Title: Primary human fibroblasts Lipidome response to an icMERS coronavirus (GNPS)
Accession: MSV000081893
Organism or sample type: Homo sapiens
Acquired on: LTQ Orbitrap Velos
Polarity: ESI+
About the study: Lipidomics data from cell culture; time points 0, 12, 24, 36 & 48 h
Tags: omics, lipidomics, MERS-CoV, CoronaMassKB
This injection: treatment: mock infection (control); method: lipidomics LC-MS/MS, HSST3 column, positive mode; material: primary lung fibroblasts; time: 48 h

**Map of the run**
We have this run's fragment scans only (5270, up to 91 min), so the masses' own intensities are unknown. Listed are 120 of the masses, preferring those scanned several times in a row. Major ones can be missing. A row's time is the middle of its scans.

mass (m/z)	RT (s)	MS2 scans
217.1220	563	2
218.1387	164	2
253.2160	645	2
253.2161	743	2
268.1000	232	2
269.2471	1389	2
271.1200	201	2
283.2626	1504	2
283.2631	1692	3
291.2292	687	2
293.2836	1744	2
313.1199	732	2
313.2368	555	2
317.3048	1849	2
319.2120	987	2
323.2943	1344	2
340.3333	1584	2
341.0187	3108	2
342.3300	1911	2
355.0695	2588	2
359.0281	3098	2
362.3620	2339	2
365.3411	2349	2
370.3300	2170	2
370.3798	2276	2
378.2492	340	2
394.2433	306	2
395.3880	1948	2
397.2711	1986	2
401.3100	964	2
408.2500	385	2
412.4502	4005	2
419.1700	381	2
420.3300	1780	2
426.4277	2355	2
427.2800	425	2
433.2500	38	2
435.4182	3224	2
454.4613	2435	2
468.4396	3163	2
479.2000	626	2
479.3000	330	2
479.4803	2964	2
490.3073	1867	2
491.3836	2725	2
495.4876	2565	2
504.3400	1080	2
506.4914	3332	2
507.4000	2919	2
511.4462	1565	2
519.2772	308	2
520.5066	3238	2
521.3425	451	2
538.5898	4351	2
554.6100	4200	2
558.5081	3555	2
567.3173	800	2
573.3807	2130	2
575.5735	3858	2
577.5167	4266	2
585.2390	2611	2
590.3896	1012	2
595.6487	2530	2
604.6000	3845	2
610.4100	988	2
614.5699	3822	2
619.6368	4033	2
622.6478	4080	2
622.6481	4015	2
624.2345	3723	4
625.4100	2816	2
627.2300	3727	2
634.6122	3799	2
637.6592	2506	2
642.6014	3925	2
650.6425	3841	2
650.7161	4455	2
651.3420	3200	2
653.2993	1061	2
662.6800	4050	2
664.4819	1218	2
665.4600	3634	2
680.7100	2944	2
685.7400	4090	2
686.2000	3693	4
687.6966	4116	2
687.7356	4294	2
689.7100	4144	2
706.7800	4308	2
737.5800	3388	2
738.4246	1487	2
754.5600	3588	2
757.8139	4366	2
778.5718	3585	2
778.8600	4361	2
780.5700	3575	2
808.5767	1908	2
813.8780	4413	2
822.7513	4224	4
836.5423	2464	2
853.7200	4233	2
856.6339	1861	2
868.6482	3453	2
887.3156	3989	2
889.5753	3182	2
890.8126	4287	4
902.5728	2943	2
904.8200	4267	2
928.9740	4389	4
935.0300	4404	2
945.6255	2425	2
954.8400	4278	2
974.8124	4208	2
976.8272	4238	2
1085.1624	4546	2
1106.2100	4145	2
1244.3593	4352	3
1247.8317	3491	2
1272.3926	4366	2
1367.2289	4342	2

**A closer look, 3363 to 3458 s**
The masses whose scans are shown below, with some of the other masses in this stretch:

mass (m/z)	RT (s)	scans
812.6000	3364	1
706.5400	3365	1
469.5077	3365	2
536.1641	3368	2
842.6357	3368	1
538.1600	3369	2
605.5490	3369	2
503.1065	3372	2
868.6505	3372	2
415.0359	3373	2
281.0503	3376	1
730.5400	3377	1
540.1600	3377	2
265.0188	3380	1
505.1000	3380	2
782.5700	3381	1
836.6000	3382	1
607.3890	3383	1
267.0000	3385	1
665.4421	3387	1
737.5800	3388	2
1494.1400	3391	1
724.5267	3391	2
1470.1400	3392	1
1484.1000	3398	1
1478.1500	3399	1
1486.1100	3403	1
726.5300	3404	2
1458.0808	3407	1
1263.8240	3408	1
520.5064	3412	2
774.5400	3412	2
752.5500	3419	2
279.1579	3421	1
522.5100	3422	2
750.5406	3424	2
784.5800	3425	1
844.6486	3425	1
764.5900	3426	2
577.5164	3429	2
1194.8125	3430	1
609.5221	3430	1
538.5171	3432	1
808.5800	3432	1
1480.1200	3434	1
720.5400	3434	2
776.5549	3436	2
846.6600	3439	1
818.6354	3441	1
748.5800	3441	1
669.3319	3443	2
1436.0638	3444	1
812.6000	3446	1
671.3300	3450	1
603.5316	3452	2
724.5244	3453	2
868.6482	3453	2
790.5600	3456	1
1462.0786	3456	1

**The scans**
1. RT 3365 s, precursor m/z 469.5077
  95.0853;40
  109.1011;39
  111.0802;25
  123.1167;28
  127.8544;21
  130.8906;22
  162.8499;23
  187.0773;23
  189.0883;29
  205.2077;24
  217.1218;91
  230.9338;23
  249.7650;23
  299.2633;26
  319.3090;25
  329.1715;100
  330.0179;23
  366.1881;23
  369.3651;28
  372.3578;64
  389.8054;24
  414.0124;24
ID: Tentative composition C30H65N2O+. A better scan would help confirm this.

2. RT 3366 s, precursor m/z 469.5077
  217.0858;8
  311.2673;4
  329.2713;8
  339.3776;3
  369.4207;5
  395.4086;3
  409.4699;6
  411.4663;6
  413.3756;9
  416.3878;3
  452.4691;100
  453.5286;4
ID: Tentative composition C30H65N2O+. A better scan would help confirm this.

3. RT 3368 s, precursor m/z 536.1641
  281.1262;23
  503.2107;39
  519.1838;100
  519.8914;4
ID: Likely siloxane background ion. A better scan would help confirm this. (p = 0.93)

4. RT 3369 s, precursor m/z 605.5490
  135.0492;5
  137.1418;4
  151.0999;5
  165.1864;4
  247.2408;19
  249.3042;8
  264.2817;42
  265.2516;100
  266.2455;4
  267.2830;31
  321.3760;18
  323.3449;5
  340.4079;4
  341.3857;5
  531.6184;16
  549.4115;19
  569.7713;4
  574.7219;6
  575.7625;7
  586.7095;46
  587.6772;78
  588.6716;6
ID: Tentative composition C39H73O4+.

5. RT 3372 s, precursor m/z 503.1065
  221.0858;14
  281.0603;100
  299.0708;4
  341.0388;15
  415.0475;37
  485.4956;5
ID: Likely siloxane background ion. A better scan would help confirm this. (p = 0.93)

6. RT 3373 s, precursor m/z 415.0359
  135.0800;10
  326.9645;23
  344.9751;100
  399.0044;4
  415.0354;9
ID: Likely inorganic or metal-containing ion. A better scan would help confirm this. (p = 0.77)

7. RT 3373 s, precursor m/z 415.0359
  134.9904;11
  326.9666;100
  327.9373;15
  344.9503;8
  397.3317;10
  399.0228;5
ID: Likely inorganic or metal-containing ion. A better scan would help confirm this. (p = 0.77)

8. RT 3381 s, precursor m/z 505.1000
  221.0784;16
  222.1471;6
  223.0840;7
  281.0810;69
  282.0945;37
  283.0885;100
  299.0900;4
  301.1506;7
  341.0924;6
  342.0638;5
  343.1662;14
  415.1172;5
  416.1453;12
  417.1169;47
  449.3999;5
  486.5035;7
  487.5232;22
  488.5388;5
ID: Likely siloxane background ion. A better scan would help confirm this. (p = 0.93)

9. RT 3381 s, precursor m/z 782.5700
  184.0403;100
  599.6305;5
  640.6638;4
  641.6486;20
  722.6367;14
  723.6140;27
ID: Probably PC 36:4, C44H80NO8P, as [M+H]+. A better scan would help confirm this. (p = 0.71)

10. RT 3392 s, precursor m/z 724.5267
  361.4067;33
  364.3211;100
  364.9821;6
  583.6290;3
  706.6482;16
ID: Composition C41H75NO7P+; not identified further. A better scan would help confirm this. (p = 0.98)

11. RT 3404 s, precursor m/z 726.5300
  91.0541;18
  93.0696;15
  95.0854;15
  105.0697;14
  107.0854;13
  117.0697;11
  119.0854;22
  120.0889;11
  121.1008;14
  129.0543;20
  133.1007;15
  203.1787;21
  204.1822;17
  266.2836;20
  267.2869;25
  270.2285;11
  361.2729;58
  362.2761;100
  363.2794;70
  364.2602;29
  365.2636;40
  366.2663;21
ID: Tentative composition C41H75NO7P+. What was isolated is the M+2 isotope of that ion. (p = 0.54)

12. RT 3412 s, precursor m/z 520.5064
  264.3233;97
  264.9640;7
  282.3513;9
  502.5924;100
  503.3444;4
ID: Likely inorganic or metal-containing ion. (p = 0.80)

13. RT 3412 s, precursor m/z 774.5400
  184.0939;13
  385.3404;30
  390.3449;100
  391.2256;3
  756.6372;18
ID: Composition C45H77NO7P+; not identified further. A better scan would help confirm this. Some main peaks are unassigned, so the spectrum may be mixed.

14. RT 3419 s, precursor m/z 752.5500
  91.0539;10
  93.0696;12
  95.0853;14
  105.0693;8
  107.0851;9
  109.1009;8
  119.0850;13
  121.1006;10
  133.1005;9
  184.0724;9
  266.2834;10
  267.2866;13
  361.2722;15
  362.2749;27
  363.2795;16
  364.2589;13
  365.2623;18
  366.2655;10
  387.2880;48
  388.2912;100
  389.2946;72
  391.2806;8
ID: By mass alone: 121.1006 C9H13+, 119.0850 C9H11+, 95.0853 C7H11+, 93.0696 C7H9+, 91.0539 C7H7+.

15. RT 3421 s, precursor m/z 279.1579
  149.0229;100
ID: [M+H]+ of C16H22O4; a weak lead is Dibutyl phthalate, CCCCOC(=O)c1ccccc1C(=O)OCCCC or something close to it. (p = 0.52)

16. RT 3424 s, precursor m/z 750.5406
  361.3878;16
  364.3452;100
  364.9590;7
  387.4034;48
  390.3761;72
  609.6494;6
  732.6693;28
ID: Composition C43H77NO7P+; not identified further. A better scan would help confirm this. Some main peaks are unassigned, so the spectrum may be mixed.

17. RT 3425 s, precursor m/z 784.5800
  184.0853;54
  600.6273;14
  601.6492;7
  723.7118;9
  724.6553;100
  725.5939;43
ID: Composition C44H83NO8P+; not identified further. A better scan would help confirm this.

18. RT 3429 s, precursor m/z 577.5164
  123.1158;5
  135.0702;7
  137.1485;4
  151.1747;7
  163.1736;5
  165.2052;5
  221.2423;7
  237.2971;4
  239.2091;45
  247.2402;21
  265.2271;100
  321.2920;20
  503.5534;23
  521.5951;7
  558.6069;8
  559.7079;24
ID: Composition C37H69O4+; not identified further. A better scan would help confirm this.

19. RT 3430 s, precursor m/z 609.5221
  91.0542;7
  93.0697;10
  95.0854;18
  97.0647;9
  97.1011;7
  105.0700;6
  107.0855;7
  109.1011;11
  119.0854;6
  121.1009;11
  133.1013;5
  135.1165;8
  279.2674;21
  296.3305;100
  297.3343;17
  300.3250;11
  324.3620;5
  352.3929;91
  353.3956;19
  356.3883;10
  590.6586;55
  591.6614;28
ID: By mass alone: 135.1165 C10H15+, 121.1009 C9H13+, 109.1011 C8H13+, 95.0854 C7H11+, 93.0697 C7H9+.

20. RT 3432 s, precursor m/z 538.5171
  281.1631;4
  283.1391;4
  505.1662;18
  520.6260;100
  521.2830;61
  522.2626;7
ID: Tentative composition C34H68NO3+. A better scan would help confirm this. Some main peaks are unassigned, so the spectrum may be mixed.

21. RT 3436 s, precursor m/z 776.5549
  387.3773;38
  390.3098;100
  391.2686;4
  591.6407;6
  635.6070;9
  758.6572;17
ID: Tentatively the lipid PE 40:5 (C45H80NO8P, [M+H-H2O]+). (p = 0.53)

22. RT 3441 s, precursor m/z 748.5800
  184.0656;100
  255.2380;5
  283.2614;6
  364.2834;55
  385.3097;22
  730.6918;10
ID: Tentative composition C41H83NO8P+. (p = 0.68) Class: Glycerophospholipids. A better scan would help confirm this.

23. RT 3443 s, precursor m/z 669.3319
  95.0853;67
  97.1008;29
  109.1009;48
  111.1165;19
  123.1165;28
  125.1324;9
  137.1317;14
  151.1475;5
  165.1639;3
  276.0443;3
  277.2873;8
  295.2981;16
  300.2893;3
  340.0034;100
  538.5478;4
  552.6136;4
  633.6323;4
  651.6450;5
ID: By mass alone: 123.1165 C9H15+, 111.1165 C8H15+, 109.1009 C8H13+, 97.1008 C7H13+, 95.0853 C7H11+.

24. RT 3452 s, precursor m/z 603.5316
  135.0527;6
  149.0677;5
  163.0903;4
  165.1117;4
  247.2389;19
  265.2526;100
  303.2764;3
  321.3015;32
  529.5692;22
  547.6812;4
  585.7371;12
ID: Tentative composition C39H71O4+. (p = 0.61)

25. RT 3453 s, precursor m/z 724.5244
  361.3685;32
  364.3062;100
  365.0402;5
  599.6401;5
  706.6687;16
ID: Composition C41H75NO7P+; not identified further. A better scan would help confirm this.

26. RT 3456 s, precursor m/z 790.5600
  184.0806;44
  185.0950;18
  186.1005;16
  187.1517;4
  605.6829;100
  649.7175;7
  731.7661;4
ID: Tentative composition C42H81NO10P+. A better scan would help confirm this. Some main peaks are unassigned, so the spectrum may be mixed.

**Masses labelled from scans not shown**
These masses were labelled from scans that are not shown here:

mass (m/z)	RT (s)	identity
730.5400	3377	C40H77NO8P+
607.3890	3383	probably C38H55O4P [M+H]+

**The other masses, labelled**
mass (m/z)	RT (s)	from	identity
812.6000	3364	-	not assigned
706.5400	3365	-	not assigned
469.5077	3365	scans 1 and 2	tentatively C30H65N2O+
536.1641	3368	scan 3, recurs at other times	probably a siloxane background ion (perhaps background, or a peak's tail)
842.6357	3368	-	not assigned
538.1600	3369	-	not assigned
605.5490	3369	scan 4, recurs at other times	tentatively C39H73O4+ (perhaps background, or a peak's tail)
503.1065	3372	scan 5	probably a siloxane background ion
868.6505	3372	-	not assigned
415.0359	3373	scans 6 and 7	probably an inorganic or metal-containing ion
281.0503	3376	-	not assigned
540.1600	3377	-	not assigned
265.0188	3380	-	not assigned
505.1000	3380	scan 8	probably a siloxane background ion
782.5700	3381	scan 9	likely PC 36:4, C44H80NO8P [M+H]+
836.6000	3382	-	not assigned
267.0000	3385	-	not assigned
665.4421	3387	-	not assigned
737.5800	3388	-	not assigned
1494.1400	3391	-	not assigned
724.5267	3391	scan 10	probably C41H75NO7P+
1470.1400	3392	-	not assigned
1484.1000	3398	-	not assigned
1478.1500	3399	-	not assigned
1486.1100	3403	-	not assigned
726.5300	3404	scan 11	perhaps an isotope peak of C41H75NO7P+
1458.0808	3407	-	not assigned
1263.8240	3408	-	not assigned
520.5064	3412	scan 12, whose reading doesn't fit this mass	not assigned
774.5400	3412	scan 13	probably C45H77NO7P+ (the spectrum may be mixed)
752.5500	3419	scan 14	not assigned
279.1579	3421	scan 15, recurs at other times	tentatively Dibutyl phthalate or an isomer, C16H22O4 [M+H]+, usually a lab contaminant (perhaps background, or a peak's tail)
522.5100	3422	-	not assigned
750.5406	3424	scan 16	probably C43H77NO7P+ (the spectrum may be mixed)
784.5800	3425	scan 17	probably C44H83NO8P+
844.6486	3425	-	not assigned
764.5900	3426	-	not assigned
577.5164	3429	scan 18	probably C37H69O4+
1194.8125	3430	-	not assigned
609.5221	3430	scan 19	not assigned
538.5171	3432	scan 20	tentatively C34H68NO3+ (the spectrum may be mixed)
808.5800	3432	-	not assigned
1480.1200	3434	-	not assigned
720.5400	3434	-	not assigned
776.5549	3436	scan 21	tentatively PE 40:5, C45H80NO8P [M+H-H2O]+
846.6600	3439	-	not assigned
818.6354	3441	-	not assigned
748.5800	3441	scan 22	tentatively C41H83NO8P+
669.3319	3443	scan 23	not assigned
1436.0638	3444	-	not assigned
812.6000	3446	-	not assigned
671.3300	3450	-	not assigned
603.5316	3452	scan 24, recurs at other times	tentatively C39H71O4+ (perhaps background, or a peak's tail)
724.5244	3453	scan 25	probably C41H75NO7P+
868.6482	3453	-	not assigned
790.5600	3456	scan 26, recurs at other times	tentatively C42H81NO10P+ (the spectrum may be mixed) (perhaps background, or a peak's tail)
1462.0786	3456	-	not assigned